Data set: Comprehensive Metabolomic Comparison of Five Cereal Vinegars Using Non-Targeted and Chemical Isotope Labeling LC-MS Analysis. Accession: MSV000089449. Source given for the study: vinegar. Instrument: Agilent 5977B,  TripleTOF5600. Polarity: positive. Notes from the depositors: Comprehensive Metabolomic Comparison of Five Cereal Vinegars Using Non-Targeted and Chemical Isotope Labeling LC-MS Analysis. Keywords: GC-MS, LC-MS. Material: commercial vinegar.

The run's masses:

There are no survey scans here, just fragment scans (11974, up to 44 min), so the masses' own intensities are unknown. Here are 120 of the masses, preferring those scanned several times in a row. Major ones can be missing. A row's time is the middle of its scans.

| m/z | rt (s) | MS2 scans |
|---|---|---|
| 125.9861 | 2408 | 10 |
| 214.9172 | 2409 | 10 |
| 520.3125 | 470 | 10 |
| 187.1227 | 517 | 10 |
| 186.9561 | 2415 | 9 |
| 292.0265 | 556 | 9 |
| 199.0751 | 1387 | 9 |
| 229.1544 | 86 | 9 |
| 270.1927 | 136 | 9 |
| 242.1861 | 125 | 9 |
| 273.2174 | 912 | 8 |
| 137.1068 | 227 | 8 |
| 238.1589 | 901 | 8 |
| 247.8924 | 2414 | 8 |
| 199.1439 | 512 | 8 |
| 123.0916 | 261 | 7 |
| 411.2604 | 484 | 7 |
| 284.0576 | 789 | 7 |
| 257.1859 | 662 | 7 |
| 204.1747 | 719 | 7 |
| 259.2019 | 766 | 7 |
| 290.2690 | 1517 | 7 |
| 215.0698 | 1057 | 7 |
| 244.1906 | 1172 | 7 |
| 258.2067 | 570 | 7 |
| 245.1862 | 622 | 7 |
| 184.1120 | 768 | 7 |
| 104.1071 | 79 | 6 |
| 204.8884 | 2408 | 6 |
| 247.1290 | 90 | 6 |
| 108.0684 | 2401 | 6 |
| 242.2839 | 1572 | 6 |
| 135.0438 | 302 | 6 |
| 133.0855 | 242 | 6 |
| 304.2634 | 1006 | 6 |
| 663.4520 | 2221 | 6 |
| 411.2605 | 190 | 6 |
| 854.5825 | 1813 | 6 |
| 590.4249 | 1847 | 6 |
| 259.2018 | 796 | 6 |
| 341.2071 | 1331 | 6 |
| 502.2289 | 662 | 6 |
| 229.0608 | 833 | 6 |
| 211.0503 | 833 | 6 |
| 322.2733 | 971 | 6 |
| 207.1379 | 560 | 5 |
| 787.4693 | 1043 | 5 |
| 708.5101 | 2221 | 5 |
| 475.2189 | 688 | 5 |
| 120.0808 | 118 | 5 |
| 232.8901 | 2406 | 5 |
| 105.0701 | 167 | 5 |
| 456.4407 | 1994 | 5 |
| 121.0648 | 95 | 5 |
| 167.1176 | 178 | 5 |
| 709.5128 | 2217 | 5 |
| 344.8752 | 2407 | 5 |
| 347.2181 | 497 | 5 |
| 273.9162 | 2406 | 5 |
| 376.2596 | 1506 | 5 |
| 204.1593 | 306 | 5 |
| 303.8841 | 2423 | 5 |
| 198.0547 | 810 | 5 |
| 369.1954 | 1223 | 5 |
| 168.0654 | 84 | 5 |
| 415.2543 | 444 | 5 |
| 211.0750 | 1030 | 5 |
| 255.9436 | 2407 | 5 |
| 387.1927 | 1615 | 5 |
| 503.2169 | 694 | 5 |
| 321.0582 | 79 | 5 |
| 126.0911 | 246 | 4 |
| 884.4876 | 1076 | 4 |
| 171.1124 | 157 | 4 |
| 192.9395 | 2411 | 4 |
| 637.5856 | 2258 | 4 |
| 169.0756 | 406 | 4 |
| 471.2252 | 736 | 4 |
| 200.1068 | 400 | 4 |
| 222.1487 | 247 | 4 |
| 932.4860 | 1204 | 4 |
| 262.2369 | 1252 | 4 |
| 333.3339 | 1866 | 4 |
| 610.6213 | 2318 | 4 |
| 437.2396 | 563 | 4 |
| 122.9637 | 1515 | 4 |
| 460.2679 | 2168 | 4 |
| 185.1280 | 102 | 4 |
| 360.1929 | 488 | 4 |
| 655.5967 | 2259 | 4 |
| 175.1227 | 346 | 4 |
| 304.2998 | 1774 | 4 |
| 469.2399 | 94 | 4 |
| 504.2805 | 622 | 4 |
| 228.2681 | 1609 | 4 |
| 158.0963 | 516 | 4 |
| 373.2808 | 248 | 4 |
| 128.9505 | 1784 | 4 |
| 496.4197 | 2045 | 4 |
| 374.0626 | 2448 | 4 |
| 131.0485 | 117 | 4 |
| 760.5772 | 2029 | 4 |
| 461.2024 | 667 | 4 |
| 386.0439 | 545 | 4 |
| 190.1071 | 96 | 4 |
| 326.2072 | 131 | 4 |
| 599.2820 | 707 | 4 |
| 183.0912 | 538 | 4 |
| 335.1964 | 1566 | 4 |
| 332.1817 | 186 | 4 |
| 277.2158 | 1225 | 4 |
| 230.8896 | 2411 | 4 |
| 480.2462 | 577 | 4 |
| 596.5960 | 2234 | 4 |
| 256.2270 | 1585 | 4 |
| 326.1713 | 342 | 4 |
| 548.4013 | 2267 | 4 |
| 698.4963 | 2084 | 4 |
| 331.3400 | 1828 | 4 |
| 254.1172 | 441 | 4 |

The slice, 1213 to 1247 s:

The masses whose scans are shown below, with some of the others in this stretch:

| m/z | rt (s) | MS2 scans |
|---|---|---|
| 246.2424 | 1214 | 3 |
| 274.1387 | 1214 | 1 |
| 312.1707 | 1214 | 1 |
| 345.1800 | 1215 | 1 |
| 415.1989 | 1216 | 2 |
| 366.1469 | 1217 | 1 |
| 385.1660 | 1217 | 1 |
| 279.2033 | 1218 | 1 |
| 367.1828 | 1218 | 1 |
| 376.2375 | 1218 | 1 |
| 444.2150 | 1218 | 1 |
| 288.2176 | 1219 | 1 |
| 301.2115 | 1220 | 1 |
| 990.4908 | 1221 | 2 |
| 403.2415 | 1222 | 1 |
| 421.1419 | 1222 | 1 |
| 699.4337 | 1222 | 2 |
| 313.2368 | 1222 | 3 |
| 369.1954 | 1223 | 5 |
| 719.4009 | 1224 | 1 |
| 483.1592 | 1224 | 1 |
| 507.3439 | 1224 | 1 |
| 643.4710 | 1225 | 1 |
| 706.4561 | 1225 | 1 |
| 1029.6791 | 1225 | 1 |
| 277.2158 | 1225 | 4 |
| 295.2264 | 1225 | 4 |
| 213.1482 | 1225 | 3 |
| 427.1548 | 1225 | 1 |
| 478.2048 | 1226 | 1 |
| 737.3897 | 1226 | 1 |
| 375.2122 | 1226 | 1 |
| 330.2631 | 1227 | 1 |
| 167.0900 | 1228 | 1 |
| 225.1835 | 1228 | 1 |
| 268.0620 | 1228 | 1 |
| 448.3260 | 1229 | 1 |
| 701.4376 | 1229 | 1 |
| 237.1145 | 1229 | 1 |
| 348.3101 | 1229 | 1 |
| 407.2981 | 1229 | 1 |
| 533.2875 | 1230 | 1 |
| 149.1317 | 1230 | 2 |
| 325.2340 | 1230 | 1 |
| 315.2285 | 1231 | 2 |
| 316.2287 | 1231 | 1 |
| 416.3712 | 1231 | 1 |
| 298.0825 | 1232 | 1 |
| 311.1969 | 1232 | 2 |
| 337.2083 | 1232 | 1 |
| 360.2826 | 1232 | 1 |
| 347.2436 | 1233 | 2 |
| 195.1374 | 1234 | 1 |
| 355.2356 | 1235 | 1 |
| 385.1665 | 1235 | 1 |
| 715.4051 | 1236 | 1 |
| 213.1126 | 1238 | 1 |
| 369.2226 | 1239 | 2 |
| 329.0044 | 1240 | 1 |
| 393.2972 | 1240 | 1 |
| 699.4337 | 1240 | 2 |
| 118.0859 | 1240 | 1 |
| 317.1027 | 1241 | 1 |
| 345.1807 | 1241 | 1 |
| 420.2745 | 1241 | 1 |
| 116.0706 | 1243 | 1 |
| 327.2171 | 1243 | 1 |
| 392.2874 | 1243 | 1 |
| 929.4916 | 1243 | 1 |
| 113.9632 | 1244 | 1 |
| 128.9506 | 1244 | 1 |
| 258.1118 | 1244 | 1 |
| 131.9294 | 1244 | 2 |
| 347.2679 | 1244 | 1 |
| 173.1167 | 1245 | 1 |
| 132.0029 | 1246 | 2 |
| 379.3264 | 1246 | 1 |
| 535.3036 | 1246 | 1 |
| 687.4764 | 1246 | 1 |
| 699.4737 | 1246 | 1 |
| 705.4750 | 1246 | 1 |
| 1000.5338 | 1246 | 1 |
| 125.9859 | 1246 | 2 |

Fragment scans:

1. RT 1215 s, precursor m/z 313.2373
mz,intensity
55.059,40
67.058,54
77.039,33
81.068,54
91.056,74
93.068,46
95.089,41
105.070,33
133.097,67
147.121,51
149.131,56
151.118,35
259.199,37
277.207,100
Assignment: The ion is C18H33O4+. Much of the strong signal is not assigned to this ion.

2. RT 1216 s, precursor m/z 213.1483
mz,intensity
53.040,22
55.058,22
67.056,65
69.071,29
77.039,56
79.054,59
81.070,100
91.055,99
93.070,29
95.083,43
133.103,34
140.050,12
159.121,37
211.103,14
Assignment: Tentative composition C12H21O3+. The call may need more than this one scan.
Annotated peaks:
77.039 C6H5+
79.054 C6H7+
81.070 C6H9+
91.055 C7H7+
93.070 C7H9+

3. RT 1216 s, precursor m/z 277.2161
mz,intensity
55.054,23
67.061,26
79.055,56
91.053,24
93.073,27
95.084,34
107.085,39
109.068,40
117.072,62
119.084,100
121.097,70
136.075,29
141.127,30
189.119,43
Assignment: The ion is C18H29O2+. This scan alone may not settle the call. Much of the strong signal is not assigned to this ion.

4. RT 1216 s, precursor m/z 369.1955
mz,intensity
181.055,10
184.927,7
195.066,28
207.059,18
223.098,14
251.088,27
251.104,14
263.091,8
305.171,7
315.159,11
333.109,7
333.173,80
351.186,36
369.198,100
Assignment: Neutral losses: H2O to 351.186.

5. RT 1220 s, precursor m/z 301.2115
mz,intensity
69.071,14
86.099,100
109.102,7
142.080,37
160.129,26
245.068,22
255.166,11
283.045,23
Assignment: Fragments with one fitting formula: 109.102 C8H13+, 69.071 C5H9+.

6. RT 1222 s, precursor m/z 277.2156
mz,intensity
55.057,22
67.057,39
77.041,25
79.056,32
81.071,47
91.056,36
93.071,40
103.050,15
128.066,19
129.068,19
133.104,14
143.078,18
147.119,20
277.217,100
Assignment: The ion is C18H29O2+.

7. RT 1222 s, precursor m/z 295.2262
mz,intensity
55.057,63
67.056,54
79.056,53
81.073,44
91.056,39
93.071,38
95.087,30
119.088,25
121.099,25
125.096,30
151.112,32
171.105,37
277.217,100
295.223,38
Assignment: The ion is C18H31O3+. This scan alone may not settle the call. Much of the strong signal is not assigned to this ion.

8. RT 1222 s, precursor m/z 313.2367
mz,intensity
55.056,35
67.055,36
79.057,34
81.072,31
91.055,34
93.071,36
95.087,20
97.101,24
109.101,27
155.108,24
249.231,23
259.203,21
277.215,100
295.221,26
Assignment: The ion is C18H33O4+.
Annotated peaks:
67.055 C5H7+
91.055 C7H7+
93.071 C7H9+
97.101 C7H13+
109.101 C8H13+
277.215 C18H29O2+

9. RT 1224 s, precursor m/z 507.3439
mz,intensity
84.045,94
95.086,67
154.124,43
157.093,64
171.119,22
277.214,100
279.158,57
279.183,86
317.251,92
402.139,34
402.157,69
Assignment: Fragments with one fitting formula: 154.124 C9H16NO+, 95.086 C7H11+, 84.045 C4H6NO+.

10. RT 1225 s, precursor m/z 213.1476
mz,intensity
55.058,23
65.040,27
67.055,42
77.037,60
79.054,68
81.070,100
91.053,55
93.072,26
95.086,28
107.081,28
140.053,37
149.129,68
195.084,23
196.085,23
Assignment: Tentative composition C12H21O3+. The call may need more than this one scan. Much of the strong signal is not assigned to this ion.

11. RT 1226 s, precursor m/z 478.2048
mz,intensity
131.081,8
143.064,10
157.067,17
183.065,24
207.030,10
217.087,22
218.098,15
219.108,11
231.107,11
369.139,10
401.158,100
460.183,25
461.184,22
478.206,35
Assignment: Fragments with one fitting formula: 131.081 C5H11N2O2+.

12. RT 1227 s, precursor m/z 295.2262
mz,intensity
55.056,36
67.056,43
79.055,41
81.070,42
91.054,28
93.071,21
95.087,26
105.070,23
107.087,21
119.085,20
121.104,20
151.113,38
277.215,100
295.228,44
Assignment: The ion is C18H31O3+.
Annotated peaks:
79.055 C6H7+
81.070 C6H9+
91.054 C7H7+
93.071 C7H9+
95.087 C7H11+
105.070 C8H9+
107.087 C8H11+
119.085 C9H11+
277.215 C18H29O2+
295.228 C18H31O3+ precursor

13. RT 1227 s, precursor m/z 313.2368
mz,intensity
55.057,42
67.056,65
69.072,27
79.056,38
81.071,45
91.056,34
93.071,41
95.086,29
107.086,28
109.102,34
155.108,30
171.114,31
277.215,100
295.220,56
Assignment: The ion is C18H33O4+.

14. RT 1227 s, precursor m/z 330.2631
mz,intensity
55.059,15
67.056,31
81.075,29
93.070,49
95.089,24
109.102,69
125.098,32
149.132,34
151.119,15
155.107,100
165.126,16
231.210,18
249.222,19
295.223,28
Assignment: The ion is C18H36NO4+.
Annotated peaks:
93.070 C7H9+
109.102 C8H13+
149.132 C11H17+
155.107 C9H15O2+
231.210 C17H27+
249.222 C17H29O+

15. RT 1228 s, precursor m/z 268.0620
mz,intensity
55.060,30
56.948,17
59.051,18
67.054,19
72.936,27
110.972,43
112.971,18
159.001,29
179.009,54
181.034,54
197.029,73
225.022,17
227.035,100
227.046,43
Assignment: Fragments with one fitting formula: 67.054 C5H7+.

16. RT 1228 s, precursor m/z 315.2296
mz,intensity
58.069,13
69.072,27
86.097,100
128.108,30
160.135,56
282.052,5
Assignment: Fragments with one fitting formula: 128.108 C7H14NO+, 86.097 C5H12N+.

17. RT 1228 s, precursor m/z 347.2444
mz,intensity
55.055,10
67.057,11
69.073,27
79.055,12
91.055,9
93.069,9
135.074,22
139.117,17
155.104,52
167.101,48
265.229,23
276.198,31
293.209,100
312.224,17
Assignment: Fragments with one fitting formula: 91.055 C7H7+, 79.055 C6H7+, 55.055 C4H7+.

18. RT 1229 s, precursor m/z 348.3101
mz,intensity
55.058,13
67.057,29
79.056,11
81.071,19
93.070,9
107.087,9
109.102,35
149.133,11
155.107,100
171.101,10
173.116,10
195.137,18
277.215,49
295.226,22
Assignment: Fragments with one fitting formula: 109.102 C8H13+, 107.087 C8H11+, 93.070 C7H9+, 81.071 C6H9+.

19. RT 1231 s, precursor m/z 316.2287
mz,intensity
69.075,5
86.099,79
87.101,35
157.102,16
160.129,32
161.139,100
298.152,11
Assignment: Tentative composition C16H31N2O4+. What was isolated is the M+1 isotope of that ion.

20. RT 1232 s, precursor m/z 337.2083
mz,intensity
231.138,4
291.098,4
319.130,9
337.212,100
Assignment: The ion is C16H30N2NaO4+. Another ion of the same compound would help confirm this.

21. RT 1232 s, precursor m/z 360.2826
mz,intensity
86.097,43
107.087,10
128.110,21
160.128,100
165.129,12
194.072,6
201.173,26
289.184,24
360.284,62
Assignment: Fragments with one fitting formula: 107.087 C8H11+, 86.097 C5H12N+.

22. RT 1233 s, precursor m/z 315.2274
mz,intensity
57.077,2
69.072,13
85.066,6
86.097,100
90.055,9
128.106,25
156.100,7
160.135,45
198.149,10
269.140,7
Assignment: Ion C16H31N2O4+, likely [M+H]+ of C16H30N2O4; structure open.
Annotated peaks:
86.097 C5H12N+
90.055 C3H8NO2+
160.135 C8H18NO2+
198.149 C11H20NO2+

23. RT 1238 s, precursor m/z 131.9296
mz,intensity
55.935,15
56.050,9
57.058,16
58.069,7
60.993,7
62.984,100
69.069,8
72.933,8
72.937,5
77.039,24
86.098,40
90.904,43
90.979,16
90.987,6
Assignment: Likely inorganic or metal-containing ion.

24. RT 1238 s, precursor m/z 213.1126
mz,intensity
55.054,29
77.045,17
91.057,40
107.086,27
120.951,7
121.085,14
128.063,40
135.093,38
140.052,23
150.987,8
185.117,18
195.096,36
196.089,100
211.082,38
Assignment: Fragments with one fitting formula: 121.085 C5H13O3+, 107.086 C8H11+, 55.054 C4H7+.

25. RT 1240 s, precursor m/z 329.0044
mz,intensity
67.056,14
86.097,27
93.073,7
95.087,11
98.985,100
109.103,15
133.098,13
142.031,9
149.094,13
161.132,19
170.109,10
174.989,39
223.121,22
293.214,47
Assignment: Fragments with one fitting formula: 86.097 C5H12N+.

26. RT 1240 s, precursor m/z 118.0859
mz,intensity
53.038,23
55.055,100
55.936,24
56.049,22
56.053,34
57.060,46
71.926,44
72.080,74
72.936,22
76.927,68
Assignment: The ion is C5H12NO2+. Much of the strong signal is not assigned to this ion.

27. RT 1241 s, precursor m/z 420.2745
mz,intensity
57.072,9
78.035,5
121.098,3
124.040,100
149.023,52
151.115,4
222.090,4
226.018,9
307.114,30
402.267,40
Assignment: Tentative composition C24H38NO5+.
Annotated peaks:
124.040 C6H6NO2+
149.023 C8H5O3+
402.267 C24H36NO4+

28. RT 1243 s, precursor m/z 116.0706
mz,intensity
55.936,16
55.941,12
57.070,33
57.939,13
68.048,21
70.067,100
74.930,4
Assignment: Tentative composition C5H10NO2+. The call may need more than this one scan.

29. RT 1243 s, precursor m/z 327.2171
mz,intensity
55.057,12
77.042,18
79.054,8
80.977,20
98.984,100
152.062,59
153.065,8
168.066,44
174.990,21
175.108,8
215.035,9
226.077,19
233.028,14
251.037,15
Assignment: Tentative composition C18H31O5+. The call may need more than this one scan. Much of the strong signal is not assigned to this ion.

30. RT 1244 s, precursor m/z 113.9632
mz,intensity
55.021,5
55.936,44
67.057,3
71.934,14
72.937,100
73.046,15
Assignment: Likely inorganic or metal-containing ion.

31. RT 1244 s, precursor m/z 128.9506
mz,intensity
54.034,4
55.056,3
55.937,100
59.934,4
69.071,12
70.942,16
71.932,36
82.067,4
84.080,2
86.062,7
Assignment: Likely inorganic or metal-containing ion.

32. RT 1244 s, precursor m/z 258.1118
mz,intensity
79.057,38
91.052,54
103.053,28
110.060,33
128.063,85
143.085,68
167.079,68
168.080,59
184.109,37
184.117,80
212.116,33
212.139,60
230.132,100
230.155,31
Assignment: Ion C15H16NO3+, likely [M+H]+ of C15H15NO3; structure open. Much of the strong signal is not assigned to this ion.

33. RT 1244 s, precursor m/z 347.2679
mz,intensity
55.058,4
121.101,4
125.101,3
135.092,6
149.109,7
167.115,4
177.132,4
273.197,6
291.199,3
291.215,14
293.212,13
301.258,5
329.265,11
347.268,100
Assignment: Fragments with one fitting formula: 121.101 C9H13+.

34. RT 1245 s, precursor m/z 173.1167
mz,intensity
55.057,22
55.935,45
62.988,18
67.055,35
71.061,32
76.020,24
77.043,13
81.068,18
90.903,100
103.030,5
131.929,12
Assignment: Fragments with one fitting formula: 67.055 C5H7+.

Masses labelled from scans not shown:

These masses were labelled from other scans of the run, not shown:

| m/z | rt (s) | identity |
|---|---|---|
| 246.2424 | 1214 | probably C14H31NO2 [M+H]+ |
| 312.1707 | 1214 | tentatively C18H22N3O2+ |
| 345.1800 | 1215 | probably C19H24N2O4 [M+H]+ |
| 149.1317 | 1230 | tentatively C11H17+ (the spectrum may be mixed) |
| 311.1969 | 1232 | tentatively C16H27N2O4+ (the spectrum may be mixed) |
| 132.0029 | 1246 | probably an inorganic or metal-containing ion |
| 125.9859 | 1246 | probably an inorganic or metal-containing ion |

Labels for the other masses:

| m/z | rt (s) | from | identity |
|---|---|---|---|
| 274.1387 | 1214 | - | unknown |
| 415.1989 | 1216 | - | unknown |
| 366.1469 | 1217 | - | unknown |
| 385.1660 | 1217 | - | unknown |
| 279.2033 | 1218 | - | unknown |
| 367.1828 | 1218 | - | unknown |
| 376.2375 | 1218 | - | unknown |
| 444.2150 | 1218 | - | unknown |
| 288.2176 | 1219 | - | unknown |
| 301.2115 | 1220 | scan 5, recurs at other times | unknown (perhaps background, or a peak's tail) |
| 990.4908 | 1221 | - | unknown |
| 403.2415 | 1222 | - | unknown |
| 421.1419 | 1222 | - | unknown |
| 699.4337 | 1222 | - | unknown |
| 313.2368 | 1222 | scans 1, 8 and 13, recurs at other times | probably C18H33O4+ (the spectrum may be mixed) (perhaps background, or a peak's tail) |
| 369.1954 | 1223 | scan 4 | unknown |
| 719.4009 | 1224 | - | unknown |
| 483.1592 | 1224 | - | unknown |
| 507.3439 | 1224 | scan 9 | unknown |
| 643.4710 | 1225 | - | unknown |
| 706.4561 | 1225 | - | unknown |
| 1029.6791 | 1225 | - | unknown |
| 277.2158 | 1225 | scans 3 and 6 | probably C18H29O2+ (the spectrum may be mixed) |
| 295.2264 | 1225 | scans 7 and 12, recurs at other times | probably C18H31O3+ (the spectrum may be mixed) (perhaps background, or a peak's tail) |
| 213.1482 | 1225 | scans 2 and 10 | tentatively C12H21O3+ |
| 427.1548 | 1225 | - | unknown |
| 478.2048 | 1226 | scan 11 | unknown |
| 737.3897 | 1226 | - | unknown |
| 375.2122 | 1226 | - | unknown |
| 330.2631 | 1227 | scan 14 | C18H36NO4+ |
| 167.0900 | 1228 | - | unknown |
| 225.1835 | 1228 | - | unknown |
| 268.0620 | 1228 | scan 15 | unknown |
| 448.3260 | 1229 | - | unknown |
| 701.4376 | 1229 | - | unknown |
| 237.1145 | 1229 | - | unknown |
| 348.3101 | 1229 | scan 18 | unknown |
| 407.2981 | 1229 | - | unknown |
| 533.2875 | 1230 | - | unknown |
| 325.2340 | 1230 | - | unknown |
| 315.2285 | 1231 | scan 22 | probably C16H30N2O4 [M+H]+ |
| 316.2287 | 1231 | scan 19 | perhaps an isotope peak of C16H31N2O4+ |
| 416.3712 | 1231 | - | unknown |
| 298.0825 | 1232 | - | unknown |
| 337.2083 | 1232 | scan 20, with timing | probably [M+Na]+ of the molecule that gives 315.2285 (C16H30N2O4) |
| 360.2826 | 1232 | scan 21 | unknown |
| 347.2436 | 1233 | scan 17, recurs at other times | unknown (perhaps background, or a peak's tail) |
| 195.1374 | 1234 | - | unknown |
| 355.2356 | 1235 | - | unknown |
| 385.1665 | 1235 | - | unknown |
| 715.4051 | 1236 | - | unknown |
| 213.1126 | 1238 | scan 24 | unknown |
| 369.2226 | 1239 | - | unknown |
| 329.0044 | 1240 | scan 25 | unknown |
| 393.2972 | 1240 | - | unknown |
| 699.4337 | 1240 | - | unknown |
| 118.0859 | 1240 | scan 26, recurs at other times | probably C5H12NO2+ (the spectrum may be mixed) (perhaps background, or a peak's tail) |
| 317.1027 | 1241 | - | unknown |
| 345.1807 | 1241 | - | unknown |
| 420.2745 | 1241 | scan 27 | tentatively C24H38NO5+ |
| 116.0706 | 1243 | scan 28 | tentatively C5H10NO2+ |
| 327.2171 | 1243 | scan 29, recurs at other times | tentatively C18H31O5+ (the spectrum may be mixed) (perhaps background, or a peak's tail) |
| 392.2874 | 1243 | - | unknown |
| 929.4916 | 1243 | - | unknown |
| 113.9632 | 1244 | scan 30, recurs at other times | probably an inorganic or metal-containing ion (perhaps background, or a peak's tail) |
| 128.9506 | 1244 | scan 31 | probably an inorganic or metal-containing ion |
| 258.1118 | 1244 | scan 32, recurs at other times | probably C15H15NO3 [M+H]+ (the spectrum may be mixed) (perhaps background, or a peak's tail) |
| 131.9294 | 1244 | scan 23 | probably an inorganic or metal-containing ion |
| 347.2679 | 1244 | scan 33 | unknown |
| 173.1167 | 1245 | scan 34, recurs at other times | unknown (perhaps background, or a peak's tail) |
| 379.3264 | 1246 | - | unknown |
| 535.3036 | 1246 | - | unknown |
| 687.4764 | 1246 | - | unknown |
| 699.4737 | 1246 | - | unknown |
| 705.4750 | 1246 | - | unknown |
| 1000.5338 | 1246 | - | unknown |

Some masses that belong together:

- At 1231 s, 2 masses probably come from one molecule, C16H30N2O4: 315.2285 [M+H]+ and 337.2083 [M+Na]+.